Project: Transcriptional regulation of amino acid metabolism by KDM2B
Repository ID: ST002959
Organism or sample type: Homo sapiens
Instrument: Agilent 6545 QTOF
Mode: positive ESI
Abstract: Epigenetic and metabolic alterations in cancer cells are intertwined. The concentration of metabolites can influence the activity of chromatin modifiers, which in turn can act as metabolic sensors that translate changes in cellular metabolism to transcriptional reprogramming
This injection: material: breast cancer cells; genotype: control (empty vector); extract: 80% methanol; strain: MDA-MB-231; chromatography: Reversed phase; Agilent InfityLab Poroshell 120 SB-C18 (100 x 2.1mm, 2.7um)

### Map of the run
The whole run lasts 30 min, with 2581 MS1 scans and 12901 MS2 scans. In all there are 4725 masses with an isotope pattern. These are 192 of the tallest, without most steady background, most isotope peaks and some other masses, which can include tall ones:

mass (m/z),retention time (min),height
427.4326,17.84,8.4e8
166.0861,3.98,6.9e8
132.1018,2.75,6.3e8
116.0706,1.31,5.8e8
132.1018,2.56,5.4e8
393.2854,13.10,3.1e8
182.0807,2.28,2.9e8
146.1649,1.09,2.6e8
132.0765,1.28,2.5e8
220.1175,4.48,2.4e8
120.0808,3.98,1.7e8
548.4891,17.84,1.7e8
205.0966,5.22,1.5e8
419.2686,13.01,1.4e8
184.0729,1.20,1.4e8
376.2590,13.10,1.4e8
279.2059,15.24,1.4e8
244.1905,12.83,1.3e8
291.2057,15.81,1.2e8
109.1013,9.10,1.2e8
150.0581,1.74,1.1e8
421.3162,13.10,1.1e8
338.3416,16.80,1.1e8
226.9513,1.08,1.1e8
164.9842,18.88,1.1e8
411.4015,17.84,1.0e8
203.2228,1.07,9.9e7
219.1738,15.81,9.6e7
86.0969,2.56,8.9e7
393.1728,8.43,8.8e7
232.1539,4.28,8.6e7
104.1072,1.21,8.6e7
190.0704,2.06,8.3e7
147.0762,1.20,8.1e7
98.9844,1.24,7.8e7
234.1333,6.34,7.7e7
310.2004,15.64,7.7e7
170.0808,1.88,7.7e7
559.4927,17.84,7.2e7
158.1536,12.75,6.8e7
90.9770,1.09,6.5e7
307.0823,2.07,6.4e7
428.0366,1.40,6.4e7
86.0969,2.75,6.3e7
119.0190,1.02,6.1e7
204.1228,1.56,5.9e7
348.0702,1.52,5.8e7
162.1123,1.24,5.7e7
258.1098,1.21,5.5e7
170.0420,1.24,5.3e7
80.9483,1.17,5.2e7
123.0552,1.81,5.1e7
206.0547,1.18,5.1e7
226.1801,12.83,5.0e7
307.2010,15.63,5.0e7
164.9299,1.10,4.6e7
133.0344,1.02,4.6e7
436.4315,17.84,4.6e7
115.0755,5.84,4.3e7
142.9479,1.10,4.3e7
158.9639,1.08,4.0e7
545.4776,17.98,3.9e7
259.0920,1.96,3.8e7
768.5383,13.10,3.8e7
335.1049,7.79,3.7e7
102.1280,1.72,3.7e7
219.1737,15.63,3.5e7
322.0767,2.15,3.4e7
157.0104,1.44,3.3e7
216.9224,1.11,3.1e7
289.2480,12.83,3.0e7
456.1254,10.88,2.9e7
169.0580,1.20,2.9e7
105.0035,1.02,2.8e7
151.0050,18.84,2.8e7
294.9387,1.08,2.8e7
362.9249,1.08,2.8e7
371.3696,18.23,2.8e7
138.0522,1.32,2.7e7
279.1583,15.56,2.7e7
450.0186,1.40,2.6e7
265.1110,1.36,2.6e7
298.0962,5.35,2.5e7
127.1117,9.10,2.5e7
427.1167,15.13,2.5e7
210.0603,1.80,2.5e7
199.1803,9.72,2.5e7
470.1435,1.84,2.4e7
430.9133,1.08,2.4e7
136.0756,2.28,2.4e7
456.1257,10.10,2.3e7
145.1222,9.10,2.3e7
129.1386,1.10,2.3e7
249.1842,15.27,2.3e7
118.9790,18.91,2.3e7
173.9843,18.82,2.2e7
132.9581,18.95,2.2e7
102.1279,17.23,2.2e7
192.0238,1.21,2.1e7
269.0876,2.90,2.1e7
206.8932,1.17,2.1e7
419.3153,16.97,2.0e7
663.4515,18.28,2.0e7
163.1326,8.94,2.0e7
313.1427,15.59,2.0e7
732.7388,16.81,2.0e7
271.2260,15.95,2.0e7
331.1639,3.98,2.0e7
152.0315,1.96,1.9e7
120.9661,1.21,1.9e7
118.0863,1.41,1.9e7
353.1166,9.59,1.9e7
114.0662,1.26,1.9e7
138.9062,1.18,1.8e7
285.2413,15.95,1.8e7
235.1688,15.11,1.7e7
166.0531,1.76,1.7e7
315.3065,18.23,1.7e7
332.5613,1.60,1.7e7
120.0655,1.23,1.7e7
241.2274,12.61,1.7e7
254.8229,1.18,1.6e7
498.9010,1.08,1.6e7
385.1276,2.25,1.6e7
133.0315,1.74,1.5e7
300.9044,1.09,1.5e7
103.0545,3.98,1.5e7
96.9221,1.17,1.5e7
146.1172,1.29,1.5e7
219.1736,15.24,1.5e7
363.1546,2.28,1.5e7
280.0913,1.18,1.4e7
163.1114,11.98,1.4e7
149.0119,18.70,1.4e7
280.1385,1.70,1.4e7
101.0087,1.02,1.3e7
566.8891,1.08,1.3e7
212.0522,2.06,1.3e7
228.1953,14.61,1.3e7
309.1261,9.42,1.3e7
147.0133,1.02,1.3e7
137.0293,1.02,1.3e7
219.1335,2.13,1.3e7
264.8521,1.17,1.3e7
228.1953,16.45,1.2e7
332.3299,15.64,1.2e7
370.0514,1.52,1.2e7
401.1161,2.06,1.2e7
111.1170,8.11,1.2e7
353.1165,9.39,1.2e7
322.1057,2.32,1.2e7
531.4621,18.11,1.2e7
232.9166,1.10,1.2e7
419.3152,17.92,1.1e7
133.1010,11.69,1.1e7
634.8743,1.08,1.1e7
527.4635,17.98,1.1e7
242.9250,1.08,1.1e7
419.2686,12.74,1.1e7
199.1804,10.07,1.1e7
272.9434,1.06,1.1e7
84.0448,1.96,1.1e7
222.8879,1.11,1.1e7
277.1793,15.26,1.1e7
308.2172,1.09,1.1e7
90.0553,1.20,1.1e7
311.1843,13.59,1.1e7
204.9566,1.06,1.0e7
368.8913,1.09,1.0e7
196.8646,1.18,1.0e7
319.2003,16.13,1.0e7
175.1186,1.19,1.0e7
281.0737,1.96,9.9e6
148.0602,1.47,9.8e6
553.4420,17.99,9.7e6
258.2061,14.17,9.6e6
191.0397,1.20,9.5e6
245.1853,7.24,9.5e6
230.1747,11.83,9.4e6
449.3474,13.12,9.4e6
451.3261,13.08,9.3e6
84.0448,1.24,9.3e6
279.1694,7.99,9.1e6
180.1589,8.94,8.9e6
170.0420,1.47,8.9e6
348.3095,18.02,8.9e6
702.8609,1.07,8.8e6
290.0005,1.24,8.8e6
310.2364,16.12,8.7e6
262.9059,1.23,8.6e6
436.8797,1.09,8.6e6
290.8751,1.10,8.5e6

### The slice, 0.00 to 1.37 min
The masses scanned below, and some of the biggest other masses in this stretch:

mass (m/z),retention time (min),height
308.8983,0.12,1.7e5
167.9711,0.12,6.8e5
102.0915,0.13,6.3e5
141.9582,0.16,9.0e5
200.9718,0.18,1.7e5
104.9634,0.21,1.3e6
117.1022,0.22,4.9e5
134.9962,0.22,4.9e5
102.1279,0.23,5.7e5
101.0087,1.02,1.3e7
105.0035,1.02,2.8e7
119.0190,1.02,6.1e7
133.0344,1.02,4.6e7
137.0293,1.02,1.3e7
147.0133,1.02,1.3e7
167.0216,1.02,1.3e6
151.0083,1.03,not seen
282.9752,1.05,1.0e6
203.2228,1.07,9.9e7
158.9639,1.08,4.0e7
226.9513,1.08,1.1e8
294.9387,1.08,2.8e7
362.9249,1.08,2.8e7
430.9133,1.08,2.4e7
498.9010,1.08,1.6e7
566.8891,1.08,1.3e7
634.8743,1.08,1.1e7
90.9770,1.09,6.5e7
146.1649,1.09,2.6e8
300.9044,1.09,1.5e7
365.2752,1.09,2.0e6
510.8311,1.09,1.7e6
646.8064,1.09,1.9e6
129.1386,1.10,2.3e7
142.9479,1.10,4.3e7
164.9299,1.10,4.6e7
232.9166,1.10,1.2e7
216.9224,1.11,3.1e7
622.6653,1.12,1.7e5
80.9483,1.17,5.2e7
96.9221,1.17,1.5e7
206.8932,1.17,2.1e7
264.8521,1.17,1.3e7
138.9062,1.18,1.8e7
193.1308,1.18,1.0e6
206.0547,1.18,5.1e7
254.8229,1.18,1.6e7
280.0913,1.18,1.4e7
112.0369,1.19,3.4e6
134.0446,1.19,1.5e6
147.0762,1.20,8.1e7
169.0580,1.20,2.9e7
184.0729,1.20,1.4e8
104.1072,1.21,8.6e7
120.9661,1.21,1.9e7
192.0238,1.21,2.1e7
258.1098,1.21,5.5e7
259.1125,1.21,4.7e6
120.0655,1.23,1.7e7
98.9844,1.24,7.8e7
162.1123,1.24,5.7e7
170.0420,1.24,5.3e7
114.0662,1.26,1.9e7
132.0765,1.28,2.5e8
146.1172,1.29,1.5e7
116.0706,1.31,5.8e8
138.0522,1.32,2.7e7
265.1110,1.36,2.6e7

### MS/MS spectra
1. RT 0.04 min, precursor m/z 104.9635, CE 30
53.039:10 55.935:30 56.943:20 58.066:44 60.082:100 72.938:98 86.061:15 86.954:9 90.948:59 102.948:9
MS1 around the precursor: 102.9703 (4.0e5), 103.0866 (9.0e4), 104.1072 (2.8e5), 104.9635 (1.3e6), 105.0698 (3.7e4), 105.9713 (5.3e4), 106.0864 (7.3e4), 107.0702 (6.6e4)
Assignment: Probably not a sample metabolite as such: iron adduct ion, FeCH5O2+. Estimated probability 0.97.

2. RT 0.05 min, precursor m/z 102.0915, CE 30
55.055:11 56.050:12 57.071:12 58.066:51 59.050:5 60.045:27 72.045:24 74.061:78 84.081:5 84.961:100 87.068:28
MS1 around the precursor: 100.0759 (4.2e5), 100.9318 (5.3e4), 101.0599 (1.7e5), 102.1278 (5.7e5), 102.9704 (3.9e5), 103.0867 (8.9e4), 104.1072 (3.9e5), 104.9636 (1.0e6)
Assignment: Composition C5H12NO+; not identified further. Estimated probability 0.99.
Assigned peaks: 55.055 C4H7+ | 56.050 C3H6N+ | 57.071 C4H9+ | 58.066 C3H8N+ | 59.050 C3H7O+ | 60.045 C2H6NO+ | 72.045 C3H6NO+ | 74.061 C3H8NO+ | 84.081 C5H10N+

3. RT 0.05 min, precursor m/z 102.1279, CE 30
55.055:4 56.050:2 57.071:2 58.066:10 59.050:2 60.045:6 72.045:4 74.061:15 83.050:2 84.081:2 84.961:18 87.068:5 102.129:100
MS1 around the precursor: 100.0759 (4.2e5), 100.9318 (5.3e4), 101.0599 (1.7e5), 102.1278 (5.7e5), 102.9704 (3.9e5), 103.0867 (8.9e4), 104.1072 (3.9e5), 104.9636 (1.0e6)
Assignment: Composition C6H16N+; not identified further. A better scan would help confirm this.

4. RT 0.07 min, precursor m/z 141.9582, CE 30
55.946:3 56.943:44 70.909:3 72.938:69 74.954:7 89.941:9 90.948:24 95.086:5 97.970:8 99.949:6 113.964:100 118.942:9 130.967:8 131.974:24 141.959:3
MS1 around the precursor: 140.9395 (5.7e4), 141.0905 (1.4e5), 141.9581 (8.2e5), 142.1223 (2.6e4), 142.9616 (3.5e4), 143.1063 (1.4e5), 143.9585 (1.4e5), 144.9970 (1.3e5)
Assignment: Likely inorganic or metal-containing ion. Estimated probability 0.80.

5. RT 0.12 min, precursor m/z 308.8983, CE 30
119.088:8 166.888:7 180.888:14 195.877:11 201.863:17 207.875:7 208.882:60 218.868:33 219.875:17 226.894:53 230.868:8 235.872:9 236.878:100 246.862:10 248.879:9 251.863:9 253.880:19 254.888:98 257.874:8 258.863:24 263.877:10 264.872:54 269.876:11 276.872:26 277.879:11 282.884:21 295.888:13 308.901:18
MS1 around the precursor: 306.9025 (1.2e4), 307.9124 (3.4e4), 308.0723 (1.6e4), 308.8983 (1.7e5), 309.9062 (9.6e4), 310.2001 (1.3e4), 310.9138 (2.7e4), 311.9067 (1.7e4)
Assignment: Likely inorganic or metal-containing ion. Estimated probability 0.80.

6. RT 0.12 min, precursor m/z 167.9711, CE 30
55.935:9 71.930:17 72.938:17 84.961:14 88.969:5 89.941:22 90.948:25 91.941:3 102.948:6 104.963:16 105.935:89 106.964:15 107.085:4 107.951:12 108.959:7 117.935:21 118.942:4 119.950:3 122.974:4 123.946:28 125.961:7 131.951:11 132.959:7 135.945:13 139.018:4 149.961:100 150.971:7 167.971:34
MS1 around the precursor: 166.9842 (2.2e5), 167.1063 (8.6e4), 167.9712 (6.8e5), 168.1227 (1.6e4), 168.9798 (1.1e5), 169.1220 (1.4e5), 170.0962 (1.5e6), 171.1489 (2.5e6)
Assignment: Likely inorganic or metal-containing ion. Estimated probability 0.80.

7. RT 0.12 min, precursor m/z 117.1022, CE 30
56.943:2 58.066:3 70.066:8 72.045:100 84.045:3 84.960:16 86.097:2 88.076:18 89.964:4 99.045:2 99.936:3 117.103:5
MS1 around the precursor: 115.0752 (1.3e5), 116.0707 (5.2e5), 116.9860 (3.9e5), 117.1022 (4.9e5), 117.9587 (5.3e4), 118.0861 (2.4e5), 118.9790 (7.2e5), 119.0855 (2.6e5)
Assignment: Likely formula C5H12N2O ([M+H]+, ion C5H13N2O+). Estimated probability 0.90.
Assigned peaks: 70.066 C4H8N+ | 72.045 C3H6NO+ | 88.076 C4H10NO+ | 117.103 precursor
Possible structures for C5H12N2O [M+H]+ (probability): 0.33 Tetramethylurea, CN(C)C(=O)N(C)C | 0.03 3-amino-N,N-dimethylpropanamide, CN(C)C(=O)CCN | 0.64 other

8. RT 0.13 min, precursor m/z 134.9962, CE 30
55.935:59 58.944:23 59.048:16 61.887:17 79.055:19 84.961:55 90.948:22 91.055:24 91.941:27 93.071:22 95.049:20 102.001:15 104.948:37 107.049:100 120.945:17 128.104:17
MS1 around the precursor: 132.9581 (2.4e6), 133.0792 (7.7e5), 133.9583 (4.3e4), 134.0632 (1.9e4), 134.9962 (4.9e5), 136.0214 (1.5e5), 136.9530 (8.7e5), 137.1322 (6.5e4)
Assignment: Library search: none. No formula scored well.

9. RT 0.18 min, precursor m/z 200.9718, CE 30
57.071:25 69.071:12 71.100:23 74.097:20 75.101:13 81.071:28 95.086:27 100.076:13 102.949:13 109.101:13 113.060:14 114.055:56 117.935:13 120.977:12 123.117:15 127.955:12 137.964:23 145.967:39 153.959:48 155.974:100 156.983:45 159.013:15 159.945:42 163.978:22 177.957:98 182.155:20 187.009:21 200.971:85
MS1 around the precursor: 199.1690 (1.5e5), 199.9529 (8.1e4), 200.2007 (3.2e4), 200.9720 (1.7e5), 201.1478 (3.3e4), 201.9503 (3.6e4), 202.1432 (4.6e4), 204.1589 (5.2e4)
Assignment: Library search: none. No formula scored well. Precursor loses CO2 to 156.983.

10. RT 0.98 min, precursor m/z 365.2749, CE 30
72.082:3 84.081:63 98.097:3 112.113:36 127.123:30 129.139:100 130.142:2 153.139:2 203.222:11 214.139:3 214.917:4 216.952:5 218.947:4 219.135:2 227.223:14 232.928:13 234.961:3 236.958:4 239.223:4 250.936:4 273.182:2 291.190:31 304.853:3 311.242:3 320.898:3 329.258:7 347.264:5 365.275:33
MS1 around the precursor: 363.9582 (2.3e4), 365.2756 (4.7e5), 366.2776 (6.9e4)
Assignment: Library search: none. No formula scored well. Fragments with one fitting formula: 129.139 C7H17N2+, 127.123 C7H15N2+, 112.113 C7H14N+, 84.081 C5H10N+.

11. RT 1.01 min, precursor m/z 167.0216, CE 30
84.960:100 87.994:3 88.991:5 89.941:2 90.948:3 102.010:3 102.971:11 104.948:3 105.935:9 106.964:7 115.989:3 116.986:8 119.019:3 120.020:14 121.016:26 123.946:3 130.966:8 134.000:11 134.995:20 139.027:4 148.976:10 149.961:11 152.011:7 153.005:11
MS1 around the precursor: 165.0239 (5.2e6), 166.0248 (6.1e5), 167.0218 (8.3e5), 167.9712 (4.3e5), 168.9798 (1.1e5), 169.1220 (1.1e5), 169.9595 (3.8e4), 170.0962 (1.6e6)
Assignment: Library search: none. No formula scored well. Precursor loses CH4O to 134.995, CH2O2 to 121.016.

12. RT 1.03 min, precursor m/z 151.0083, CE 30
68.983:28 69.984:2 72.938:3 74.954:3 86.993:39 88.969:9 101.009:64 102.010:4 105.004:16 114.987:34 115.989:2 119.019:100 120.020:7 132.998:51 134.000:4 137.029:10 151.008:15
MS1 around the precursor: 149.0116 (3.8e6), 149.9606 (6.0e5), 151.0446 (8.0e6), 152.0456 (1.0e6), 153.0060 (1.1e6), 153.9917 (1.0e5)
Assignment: Probably not a sample metabolite as such: magnesium adduct ion, MgC2H7O6+. Estimated probability 0.72.

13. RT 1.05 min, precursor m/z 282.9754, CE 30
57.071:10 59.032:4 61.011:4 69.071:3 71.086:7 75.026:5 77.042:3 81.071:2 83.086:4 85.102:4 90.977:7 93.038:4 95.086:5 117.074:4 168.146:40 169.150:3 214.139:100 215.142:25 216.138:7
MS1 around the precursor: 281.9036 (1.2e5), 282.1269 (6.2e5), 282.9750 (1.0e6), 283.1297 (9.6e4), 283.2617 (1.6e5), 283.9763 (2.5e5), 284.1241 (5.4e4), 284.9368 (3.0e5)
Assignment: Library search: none. No formula scored well. Fragments with one fitting formula: 71.086 C5H11+, 57.071 C4H9+.

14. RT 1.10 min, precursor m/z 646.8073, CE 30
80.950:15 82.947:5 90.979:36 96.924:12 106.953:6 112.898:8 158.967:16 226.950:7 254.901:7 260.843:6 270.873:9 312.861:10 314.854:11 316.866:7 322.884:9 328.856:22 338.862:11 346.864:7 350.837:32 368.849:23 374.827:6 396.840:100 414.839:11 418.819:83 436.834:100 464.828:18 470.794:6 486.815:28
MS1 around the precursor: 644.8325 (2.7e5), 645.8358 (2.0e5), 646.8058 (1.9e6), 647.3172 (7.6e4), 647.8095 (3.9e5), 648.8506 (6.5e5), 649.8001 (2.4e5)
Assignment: Likely inorganic or metal-containing ion. Estimated probability 0.65.

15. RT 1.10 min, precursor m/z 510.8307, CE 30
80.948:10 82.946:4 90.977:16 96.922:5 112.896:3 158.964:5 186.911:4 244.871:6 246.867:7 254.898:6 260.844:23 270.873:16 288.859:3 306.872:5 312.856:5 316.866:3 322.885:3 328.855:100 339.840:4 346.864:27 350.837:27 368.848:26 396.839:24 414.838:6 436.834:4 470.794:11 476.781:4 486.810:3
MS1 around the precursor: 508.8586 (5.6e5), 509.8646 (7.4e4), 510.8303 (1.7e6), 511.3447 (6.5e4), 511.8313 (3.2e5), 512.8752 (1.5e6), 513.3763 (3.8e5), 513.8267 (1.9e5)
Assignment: Likely inorganic or metal-containing ion. Estimated probability 0.65.

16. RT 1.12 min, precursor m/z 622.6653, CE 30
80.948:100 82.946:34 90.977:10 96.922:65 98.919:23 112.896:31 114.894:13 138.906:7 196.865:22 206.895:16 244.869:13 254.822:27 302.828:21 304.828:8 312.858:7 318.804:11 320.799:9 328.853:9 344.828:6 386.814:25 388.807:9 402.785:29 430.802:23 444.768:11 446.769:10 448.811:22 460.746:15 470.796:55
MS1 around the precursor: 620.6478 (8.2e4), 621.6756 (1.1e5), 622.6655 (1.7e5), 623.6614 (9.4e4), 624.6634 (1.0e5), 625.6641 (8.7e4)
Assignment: Likely inorganic or metal-containing ion. Estimated probability 0.65.

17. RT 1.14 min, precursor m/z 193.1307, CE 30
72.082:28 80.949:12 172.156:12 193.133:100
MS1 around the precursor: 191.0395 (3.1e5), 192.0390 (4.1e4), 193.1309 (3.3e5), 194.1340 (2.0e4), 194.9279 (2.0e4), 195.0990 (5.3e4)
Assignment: Composition C9H18N2NaO+; not identified further. This ion alone may not settle the call. Estimated probability 0.98.
Assigned peaks: 72.082 C4H10N+ | 193.133 precursor

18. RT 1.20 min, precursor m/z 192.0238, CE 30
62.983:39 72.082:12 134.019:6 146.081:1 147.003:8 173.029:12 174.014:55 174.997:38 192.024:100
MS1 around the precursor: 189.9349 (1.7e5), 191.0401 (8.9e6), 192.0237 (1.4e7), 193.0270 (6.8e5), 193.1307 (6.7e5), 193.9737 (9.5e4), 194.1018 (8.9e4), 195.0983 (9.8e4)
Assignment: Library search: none. No formula scored well. Precursor loses NH3 to 174.997, H2O to 174.014, CH3NO to 147.003, C5H7NO3 to 62.983.

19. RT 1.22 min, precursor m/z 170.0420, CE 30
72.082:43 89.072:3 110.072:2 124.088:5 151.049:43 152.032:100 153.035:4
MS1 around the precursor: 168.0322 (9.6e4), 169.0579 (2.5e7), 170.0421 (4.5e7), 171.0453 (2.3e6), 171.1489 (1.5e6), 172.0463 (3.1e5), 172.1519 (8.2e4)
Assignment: [M+Na]+ of C5H9NO4, probably glutamic acid, NC(CCC(=O)O)C(=O)O. Estimated probability 0.87. Likely class: Carboxylic acids and derivatives.
Assigned peaks: 152.032 C5H7NNaO3+
Possible structures for C5H9NO4 [M+Na]+ (probability): 0.87 glutamic acid, NC(CCC(=O)O)C(=O)O | 0.13 other

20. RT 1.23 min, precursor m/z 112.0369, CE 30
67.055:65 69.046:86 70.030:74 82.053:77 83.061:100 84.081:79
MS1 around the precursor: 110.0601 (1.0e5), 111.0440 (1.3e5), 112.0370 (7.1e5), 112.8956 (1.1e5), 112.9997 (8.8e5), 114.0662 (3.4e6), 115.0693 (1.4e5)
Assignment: Best ion formula, uncertain: C3H7NNaO2+. This ion alone may not settle the call.

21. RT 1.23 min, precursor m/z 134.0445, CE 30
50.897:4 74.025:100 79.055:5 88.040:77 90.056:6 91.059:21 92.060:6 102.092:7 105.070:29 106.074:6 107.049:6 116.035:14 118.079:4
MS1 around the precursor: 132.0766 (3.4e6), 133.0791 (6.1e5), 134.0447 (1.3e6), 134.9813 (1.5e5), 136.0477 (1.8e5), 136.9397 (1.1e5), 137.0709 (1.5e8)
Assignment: [M+H]+ of C4H7NO4, probably Aspartic acid, NC(CC(=O)O)C(=O)O. Estimated probability 0.79. Likely class: Carboxylic acids and derivatives.
Assigned peaks: 74.025 C2H4NO2+ | 88.040 C3H6NO2+ | 90.056 C3H8NO2+ | 116.035 C4H6NO3+
Possible structures for C4H7NO4 [M+H]+ (probability): 0.79 Aspartic acid, NC(CC(=O)O)C(=O)O | 0.03 2-acetyloxy-2-aminoacetic acid, CC(=O)OC(N)C(=O)O | 0.18 other

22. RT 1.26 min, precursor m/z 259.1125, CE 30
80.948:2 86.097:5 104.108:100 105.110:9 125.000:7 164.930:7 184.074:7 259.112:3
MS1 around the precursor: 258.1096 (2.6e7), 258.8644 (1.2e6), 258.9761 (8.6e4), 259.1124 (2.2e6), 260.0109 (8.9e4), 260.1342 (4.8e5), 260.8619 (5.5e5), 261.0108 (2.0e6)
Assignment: Composition C8H21NO6P+; not identified further. Estimated probability 0.96. Likely class: Glycerophospholipids. The selected precursor is its M+1 isotope peak.

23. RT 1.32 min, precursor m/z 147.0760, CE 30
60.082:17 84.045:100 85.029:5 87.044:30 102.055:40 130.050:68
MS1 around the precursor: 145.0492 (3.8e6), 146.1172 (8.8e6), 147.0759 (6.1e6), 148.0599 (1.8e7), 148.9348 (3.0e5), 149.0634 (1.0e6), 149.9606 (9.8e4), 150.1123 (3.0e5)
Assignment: [M+H]+ of C5H10N2O3, probably Glutamine, NC(=O)CCC(N)C(=O)O. Estimated probability 0.89. Likely class: Carboxylic acids and derivatives.
Assigned peaks: 60.082 C3H10N+ | 84.045 C4H6NO+ | 85.029 C4H5O2+ | 87.044 C4H7O2+ | 102.055 C4H8NO2+ | 130.050 C5H8NO3+
Possible structures for C5H10N2O3 [M+H]+ (probability): 0.89 Glutamine, NC(=O)CCC(N)C(=O)O | 0.11 other

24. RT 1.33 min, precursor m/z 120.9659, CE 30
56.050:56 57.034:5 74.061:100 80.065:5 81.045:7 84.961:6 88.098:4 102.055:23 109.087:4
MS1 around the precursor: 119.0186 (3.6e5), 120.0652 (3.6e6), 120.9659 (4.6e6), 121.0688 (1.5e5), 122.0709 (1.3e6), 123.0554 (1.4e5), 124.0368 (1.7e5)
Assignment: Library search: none. No formula scored well.

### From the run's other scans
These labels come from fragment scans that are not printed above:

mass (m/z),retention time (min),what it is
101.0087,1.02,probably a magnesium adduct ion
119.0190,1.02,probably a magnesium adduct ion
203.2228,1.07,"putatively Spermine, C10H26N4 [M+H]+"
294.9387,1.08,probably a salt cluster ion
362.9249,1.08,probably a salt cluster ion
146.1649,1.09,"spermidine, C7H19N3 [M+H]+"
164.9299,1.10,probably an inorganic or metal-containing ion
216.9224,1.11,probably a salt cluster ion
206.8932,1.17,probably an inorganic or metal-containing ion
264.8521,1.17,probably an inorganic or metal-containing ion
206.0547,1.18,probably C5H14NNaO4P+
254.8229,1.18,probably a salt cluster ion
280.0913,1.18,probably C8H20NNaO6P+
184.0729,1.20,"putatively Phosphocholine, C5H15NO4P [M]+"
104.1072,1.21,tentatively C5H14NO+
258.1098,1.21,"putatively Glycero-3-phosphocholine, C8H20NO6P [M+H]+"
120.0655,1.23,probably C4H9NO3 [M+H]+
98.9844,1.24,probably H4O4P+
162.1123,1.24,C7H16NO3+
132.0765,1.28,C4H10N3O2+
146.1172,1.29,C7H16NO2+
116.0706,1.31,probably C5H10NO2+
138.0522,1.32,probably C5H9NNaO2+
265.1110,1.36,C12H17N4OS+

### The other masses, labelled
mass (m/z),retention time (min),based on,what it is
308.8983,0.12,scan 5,probably an inorganic or metal-containing ion
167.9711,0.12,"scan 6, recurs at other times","probably an inorganic or metal-containing ion (perhaps background, or a peak's tail)"
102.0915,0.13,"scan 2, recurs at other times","C5H12NO+ (perhaps background, or a peak's tail)"
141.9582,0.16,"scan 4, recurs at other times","probably an inorganic or metal-containing ion (perhaps background, or a peak's tail)"
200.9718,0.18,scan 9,no label
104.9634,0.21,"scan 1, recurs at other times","probably an iron adduct ion (perhaps background, or a peak's tail)"
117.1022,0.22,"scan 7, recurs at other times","probably C5H12N2O [M+H]+ (perhaps background, or a peak's tail)"
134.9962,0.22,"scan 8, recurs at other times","no label (perhaps background, or a peak's tail)"
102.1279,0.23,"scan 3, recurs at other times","probably C6H16N+ (perhaps background, or a peak's tail)"
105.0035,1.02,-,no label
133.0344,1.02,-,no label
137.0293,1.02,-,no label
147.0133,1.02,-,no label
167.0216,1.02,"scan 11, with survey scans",probably an isotope peak of 165.0239
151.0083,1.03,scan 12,"probably a magnesium adduct ion (not in the survey scan, so doubtful)"
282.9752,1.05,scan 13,no label
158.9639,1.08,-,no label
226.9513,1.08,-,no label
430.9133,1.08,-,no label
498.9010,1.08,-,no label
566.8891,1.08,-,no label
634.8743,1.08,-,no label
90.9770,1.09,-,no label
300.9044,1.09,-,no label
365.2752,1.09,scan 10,no label
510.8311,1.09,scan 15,probably an inorganic or metal-containing ion
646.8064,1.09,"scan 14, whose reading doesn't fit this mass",no label
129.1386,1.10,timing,probably [M+H-NH3]+ of the molecule that gives 146.1649 (spermidine)
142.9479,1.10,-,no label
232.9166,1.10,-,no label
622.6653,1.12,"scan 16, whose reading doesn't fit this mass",no label
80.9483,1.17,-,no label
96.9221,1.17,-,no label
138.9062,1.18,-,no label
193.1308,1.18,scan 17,probably C9H18N2NaO+
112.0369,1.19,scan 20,tentatively C3H7NNaO2+
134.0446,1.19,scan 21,"likely Aspartic acid, C4H7NO4 [M+H]+"
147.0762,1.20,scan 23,"likely Glutamine, C5H10N2O3 [M+H]+"
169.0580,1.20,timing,probably [M+Na]+ of the molecule that gives 147.0762 (likely Glutamine)
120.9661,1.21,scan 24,no label
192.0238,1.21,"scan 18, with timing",probably [M+2Na-H]+ of the molecule that gives 170.0420 (likely glutamic acid)
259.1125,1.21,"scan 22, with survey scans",probably an isotope peak of 258.1098
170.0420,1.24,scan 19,"likely glutamic acid, C5H9NO4 [M+Na]+"
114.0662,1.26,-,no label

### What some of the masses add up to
- At 1.09 min, 2 masses probably come from one molecule, spermidine (C7H19N3): 146.1649 [M+H]+ and 129.1386 [M+H-NH3]+.
- At 1.20 min, 2 masses probably come from one molecule, likely Glutamine (C5H10N2O3): 147.0762 [M+H]+ and 169.0580 [M+Na]+.
- At 1.24 min, 2 masses probably come from one molecule, likely glutamic acid (C5H9NO4): 170.0420 [M+Na]+ and 192.0238 [M+2Na-H]+.